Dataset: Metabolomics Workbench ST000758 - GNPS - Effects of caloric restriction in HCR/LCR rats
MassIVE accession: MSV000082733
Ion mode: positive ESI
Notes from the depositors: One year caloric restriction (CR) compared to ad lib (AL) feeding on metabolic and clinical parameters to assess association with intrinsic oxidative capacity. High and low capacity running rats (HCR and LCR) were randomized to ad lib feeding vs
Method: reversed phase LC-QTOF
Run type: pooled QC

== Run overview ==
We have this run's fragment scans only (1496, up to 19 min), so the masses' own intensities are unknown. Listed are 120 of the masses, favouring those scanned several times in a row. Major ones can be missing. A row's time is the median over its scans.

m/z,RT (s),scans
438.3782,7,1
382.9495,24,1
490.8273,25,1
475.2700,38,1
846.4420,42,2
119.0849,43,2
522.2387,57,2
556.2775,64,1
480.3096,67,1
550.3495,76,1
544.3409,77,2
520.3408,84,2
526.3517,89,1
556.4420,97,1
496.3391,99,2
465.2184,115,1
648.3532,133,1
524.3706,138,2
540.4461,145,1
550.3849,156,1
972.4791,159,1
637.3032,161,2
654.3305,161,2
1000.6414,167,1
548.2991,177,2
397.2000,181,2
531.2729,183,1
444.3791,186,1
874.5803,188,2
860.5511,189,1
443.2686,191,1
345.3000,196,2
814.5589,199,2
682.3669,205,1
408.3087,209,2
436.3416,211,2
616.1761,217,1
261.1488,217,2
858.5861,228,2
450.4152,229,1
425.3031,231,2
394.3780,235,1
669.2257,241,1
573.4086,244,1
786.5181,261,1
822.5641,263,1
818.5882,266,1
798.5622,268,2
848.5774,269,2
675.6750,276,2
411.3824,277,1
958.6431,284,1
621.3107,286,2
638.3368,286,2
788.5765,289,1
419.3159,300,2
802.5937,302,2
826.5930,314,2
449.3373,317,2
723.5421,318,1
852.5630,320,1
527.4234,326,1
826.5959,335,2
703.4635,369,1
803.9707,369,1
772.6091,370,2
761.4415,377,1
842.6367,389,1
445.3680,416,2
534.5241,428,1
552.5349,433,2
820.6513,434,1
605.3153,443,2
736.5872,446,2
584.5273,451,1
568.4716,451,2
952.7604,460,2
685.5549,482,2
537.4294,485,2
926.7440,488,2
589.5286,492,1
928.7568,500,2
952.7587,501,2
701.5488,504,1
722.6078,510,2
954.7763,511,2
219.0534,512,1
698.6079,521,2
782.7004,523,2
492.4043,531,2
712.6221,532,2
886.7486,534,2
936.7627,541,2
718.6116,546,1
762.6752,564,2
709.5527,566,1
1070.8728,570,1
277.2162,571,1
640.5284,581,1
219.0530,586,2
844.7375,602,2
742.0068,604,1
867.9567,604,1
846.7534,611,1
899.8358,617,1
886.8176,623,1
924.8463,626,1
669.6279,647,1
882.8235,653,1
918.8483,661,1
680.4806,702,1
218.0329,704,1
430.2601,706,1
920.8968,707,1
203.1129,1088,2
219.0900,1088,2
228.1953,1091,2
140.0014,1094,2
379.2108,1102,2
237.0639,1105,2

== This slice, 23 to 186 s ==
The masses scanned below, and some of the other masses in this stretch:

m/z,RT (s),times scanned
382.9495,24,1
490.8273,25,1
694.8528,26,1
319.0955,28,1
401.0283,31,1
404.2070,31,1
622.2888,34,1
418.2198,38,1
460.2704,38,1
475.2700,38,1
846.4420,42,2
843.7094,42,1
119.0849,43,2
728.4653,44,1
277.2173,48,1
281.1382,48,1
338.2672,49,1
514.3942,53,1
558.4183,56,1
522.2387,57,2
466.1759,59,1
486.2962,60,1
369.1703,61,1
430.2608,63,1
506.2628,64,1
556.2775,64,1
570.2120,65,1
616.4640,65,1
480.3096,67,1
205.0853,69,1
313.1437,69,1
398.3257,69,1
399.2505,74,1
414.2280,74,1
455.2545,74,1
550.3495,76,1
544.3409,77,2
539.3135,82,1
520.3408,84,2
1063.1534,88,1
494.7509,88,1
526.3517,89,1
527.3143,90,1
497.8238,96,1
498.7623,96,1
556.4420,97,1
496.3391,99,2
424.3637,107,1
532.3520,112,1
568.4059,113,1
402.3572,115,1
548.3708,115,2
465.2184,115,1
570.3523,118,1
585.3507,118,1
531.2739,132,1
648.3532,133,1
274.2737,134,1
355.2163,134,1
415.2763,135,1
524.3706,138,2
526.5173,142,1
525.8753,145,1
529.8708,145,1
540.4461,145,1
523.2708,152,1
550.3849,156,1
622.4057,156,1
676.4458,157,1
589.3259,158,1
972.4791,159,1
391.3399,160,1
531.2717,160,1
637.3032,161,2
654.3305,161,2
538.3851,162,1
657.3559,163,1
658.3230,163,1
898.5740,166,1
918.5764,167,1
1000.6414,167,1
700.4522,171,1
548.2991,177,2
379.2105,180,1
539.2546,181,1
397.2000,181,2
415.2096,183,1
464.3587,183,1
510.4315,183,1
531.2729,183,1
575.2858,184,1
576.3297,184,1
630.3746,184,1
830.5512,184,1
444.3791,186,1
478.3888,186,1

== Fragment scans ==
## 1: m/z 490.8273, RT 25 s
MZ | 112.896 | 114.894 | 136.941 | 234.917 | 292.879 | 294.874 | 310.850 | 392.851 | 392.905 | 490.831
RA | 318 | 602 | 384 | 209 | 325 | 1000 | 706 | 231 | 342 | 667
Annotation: Likely inorganic or metal-containing ion.

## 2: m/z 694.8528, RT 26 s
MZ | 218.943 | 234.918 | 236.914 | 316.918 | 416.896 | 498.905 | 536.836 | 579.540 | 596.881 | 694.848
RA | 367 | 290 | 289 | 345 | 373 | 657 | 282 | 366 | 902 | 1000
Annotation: Likely inorganic or metal-containing ion.

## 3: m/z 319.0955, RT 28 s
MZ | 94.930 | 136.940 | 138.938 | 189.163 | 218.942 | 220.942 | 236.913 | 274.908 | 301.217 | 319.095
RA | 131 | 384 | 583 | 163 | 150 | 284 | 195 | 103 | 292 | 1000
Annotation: No confident formula. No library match.

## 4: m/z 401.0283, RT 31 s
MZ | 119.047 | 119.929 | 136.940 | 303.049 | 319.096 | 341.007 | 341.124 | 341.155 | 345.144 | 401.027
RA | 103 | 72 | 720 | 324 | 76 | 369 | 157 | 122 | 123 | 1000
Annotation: Precursor loses C2H4O2 to 341.007. No confident formula. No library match.

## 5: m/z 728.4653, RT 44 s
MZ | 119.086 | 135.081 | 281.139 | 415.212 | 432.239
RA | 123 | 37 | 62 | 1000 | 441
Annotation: By mass alone: 119.086 C9H11+. Tentative formulas, best first: C42H67NO7P+ 0.10. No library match.

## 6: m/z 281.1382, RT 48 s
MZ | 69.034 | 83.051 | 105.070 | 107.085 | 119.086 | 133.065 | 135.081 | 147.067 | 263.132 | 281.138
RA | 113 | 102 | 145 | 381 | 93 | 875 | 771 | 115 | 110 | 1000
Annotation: Ion formula C15H21O5+; adduct and structure open.
Fragment ions:
281.138 C15H21O5+ (precursor)
135.081 C9H11O+ (C6H10O4 lost)
133.065 C9H9O+ (C6H12O4 lost)
119.086 C9H11+ (C6H10O5 lost)
107.085 C8H11+ (C7H10O5 lost)
105.070 C8H9+ (C7H12O5 lost)
69.034 C4H5O+

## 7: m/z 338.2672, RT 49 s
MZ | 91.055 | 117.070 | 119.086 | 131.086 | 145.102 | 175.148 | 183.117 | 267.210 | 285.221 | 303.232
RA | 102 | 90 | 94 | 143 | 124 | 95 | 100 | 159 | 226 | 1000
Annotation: Ion formula C20H36NO3+; adduct and structure open.
Fragment ions:
303.232 C20H31O2+ (H2O + NH3 lost)
285.221 C20H29O+ (2 H2O + NH3 lost)
267.210 C20H27+
183.117 C14H15+
175.148 C13H19+ (C7H17NO3 lost)
145.102 C11H13+
131.086 C10H11+
119.086 C9H11+
117.070 C9H9+
91.055 C7H7+

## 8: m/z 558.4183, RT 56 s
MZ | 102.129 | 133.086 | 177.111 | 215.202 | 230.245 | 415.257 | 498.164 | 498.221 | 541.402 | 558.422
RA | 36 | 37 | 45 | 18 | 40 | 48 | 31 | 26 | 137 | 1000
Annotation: Tentative composition C27H60NO10+.

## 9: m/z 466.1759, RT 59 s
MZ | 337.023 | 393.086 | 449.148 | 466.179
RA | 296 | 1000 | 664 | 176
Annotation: Tentative formulas, best first: C28H24N3O4+ 0.78. Under C28H24N3O4+: fragment formulas: 449.148 C28H21N2O4+, 393.086 C24H13N2O4+. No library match.

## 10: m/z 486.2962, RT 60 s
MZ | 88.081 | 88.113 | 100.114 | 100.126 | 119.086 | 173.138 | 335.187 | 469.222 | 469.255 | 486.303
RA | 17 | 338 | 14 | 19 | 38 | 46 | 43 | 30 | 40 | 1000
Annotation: By mass alone: 119.086 C9H11+, 88.113 C5H14N+. No confident formula. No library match.

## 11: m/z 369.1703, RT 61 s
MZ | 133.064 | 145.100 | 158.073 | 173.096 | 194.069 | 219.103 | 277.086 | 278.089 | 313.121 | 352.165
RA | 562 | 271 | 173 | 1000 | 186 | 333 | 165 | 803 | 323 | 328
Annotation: Tentative composition C22H25O5+. This scan alone may not settle the call.

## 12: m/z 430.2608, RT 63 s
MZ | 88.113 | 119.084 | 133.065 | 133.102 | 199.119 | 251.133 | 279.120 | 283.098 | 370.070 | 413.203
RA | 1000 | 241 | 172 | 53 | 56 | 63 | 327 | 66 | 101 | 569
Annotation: By mass alone: 133.102 C10H13+, 88.113 C5H14N+. No confident formula. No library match.

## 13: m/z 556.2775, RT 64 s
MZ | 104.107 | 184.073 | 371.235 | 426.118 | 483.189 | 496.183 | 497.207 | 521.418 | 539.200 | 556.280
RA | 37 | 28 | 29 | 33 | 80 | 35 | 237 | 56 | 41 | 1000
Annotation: Precursor loses C3H9N to 497.207. By mass alone: 104.107 C5H14NO+. Often a marker: 104.107 (choline); isomers are possible. No confident formula. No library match.

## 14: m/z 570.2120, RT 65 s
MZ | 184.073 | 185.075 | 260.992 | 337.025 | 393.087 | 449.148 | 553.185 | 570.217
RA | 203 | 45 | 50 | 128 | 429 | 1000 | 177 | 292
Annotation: Tentative formulas, best first: C25H36N3O10S+ 0.18. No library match.

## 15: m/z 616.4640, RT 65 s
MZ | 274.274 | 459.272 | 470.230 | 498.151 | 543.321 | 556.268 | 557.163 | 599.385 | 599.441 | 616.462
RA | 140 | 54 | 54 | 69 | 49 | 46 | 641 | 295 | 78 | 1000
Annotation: Ion formula C30H66NO11+; adduct and structure open. This scan alone may not settle the call.

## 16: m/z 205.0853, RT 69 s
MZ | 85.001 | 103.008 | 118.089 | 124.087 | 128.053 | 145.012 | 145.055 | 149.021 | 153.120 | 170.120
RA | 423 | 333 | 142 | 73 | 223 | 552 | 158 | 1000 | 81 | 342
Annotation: Ion formula C12H13O3+; adduct and structure open. This scan alone may not settle the call. Some main peaks are unassigned, so the spectrum may be mixed.

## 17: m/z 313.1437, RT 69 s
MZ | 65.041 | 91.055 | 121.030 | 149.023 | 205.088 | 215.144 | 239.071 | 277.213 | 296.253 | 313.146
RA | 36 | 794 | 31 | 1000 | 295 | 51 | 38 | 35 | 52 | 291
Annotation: [M+H]+ of C19H20O4; probably Benzyl butyl phthalate, CCCCOC(=O)c1ccccc1C(=O)OCc1ccccc1 or a near isomer. Class: Benzene and substituted derivatives.
Fragment ions:
313.146 C19H21O4+ (precursor)
215.144 C15H19O+ (C4H2O3 lost)
149.023 C8H5O3+ (C11H16O lost)
91.055 C7H7+
Ranked candidates for C19H20O4 [M+H]+:
Benzyl butyl phthalate, CCCCOC(=O)c1ccccc1C(=O)OCc1ccccc1 45%
not listed 55%

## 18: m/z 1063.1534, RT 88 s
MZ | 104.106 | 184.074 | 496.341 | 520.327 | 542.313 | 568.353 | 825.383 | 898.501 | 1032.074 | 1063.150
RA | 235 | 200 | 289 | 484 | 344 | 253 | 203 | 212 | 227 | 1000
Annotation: By mass alone: 104.106 C5H14NO+. Often a marker: 104.106 (choline); isomers are possible. No confident formula. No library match.

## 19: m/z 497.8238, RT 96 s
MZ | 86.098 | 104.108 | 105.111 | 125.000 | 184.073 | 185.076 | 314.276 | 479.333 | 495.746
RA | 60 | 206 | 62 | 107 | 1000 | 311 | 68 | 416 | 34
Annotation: By mass alone: 104.108 C5H14NO+, 86.098 C5H12N+. Often a marker: 104.108 (choline); isomers are possible. No confident formula. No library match.

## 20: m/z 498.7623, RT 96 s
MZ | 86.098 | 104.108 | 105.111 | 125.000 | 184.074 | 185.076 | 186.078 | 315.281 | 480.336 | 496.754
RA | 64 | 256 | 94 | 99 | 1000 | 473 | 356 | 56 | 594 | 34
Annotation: By mass alone: 104.108 C5H14NO+, 86.098 C5H12N+. Often a marker: 104.108 (choline); isomers are possible. No confident formula. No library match.

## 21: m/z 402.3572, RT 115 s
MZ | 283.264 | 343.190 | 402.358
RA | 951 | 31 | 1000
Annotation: Tentative composition C23H48NO4+.
Fragment ions:
402.358 C23H48NO4+ (precursor)
283.264 C18H35O2+ (C5H13NO2 lost)

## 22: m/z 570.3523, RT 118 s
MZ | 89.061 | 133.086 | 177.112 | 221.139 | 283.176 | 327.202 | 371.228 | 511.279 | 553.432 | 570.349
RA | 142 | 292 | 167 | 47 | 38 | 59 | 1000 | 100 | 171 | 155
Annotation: Ion formula C28H54NNaO7P+; adduct and structure open. Another ion of the same compound would help confirm this.

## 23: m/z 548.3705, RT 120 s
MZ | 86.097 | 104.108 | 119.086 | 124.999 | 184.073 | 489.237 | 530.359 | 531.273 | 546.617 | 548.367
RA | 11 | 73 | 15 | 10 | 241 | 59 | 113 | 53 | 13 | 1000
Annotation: [M+H]+ of LPC 20:2, C28H54NO7P (rule-based lipid annotation).
Fragment ions:
548.367 C28H55NO7P+ (precursor)
530.359 C28H53NO6P+ (H2O lost)
184.073 C5H15NO4P+
124.999 C2H6O4P+
119.086 C9H11+
104.108 C5H14NO+
86.097 C5H12N+

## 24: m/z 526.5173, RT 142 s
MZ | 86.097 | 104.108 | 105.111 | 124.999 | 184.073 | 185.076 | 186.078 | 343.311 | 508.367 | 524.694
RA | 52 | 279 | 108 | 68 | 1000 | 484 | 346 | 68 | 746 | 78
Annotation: By mass alone: 104.108 C5H14NO+, 86.097 C5H12N+. Often a marker: 104.108 (choline); isomers are possible. No confident formula. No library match.

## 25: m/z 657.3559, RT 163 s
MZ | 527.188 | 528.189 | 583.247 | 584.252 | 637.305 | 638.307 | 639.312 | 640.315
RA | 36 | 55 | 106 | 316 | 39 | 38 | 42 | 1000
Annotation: Tentative formulas, best first: C37H54O8P+ 0.11. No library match.

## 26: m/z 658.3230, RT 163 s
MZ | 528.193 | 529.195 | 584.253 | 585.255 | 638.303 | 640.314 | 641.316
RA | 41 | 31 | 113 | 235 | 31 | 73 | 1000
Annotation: Tentative formulas, best first: C39H46ClFN3O3+ 0.34; C38H46FN3O4P+ 0.34. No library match.

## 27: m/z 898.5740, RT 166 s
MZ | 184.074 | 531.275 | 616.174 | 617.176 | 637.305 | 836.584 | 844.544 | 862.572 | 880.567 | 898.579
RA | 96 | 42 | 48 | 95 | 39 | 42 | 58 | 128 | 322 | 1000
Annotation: Precursor loses H2O to 880.567, 3 H2O to 844.544. No confident formula. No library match.

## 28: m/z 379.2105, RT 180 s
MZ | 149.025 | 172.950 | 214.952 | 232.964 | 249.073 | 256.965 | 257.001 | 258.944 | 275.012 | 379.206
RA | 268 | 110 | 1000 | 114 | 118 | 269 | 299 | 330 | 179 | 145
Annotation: Tentative composition C21H31O6+. This scan alone may not settle the call. Some main peaks are unassigned, so the spectrum may be mixed.

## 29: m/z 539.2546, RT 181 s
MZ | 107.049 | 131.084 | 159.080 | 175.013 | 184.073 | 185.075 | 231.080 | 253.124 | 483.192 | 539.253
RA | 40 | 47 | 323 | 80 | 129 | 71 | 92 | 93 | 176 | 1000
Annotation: Precursor loses C4H8 to 483.192. No confident formula. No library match.

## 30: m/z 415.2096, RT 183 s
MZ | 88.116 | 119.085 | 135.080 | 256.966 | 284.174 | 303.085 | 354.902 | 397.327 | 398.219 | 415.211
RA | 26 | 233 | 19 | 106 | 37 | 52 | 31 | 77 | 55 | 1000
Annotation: Tentative composition C22H32NaO6+. This scan alone may not settle the call.

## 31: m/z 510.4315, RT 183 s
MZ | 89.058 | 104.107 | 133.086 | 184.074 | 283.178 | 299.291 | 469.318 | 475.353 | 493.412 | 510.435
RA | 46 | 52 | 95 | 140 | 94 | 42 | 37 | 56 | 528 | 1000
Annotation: [M+NH4]+ of C27H56O7; a weak lead is CCCCCCCCCCCCCCCOCCOCCOCCOCCOCCOCCO or something close to it. Class: Organooxygen compounds.
Fragment ions:
510.435 C27H60NO7+ (precursor)
493.412 C27H57O7+ (NH3 lost)

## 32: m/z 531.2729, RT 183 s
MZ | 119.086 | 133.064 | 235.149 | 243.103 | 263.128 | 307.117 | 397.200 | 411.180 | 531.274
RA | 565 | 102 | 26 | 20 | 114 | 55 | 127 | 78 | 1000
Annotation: Tentative composition C33H39O6+. Another ion of the same compound would help confirm this.
Fragment ions:
531.274 C33H39O6+ (precursor)
411.180 C24H27O6+ (C9H12 lost)
397.200 C24H29O5+ (C9H10O lost)
307.117 C16H19O6+
263.128 C15H19O4+
235.149 C18H19+
133.064 C9H9O+
119.086 C9H11+

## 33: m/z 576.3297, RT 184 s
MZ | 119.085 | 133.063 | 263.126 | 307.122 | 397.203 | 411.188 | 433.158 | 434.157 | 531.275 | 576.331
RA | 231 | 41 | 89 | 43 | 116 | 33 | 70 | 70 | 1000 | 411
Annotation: Precursor loses C2H7N to 531.275. By mass alone: 119.085 C9H11+. No confident formula. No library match.

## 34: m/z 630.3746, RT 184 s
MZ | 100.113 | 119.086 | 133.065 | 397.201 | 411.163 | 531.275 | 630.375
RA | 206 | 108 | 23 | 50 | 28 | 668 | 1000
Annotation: By mass alone: 119.086 C9H11+, 100.113 C6H14N+. No confident formula. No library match.

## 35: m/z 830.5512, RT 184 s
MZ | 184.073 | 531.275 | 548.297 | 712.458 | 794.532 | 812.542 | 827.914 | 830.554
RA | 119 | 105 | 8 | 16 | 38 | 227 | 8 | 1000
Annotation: Precursor loses H2O to 812.542, 2 H2O to 794.532. No confident formula. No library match.

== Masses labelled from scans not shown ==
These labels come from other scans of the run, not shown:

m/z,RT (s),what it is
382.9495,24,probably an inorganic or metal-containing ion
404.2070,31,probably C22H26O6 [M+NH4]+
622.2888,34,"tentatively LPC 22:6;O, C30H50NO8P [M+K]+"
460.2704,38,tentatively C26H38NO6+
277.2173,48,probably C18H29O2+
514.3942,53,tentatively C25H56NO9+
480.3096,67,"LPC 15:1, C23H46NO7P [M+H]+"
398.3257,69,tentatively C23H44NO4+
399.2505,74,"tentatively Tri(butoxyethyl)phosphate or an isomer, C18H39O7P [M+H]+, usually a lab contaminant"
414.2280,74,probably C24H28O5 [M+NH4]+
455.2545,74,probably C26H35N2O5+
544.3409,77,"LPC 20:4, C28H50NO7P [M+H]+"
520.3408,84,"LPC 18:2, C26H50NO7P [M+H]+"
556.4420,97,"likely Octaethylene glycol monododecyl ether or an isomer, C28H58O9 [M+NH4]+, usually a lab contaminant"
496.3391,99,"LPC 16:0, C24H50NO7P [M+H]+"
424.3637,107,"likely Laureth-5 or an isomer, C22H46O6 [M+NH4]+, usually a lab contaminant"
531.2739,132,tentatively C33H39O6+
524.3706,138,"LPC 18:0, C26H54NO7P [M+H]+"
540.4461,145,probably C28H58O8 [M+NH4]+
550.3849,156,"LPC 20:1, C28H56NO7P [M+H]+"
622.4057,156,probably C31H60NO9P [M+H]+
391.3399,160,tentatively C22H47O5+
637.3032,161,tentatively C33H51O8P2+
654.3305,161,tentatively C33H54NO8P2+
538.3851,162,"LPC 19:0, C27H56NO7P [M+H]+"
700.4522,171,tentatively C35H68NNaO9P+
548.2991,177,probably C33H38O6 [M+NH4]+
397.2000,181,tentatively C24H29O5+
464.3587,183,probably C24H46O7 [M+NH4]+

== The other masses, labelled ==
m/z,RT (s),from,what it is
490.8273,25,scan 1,probably an inorganic or metal-containing ion
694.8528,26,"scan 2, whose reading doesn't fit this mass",no label
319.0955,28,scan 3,no label
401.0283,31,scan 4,no label
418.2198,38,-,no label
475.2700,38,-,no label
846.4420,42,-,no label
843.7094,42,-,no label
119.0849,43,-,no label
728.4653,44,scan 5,no label
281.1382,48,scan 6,C15H21O5+
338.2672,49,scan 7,C20H36NO3+
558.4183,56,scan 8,tentatively C27H60NO10+
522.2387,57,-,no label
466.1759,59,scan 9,no label
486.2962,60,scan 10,no label
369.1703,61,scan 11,tentatively C22H25O5+
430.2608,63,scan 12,no label
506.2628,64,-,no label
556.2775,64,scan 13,no label
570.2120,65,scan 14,no label
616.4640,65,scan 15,probably C30H66NO11+
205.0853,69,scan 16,probably C12H13O3+ (the spectrum may be mixed)
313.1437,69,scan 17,"likely Benzyl butyl phthalate or an isomer, C19H20O4 [M+H]+, usually a lab contaminant"
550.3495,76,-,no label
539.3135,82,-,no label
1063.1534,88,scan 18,no label
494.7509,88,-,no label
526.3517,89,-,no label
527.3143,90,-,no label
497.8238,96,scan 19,no label
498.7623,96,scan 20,no label
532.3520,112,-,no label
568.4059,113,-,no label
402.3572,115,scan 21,tentatively C23H48NO4+
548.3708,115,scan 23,"LPC 20:2, C28H54NO7P [M+H]+"
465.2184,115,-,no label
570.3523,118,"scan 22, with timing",probably [M+Na]+ of the molecule that gives 548.3708 (LPC 20:2)
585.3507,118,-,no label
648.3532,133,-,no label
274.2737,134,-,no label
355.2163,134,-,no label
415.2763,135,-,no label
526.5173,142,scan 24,no label
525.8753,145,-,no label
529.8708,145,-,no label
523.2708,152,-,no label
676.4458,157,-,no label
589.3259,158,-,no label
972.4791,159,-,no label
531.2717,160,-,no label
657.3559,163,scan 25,no label
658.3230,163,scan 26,no label
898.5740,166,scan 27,no label
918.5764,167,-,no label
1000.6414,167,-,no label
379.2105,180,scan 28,tentatively C21H31O6+ (the spectrum may be mixed)
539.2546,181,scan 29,no label
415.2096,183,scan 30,tentatively C22H32NaO6+
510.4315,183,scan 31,"tentatively CCCCCCCCCCCCCCCOCCOCCOCCOCCOCCOCCO or an isomer, C27H56O7 [M+NH4]+, usually a lab contaminant"
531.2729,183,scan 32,tentatively C33H39O6+
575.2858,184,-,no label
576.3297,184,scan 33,no label
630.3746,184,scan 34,no label
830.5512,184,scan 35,no label
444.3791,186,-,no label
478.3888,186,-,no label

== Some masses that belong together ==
- At 115 s, 2 masses probably come from one molecule, LPC 20:2 (C28H54NO7P): 548.3708 [M+H]+ and 570.3523 [M+Na]+.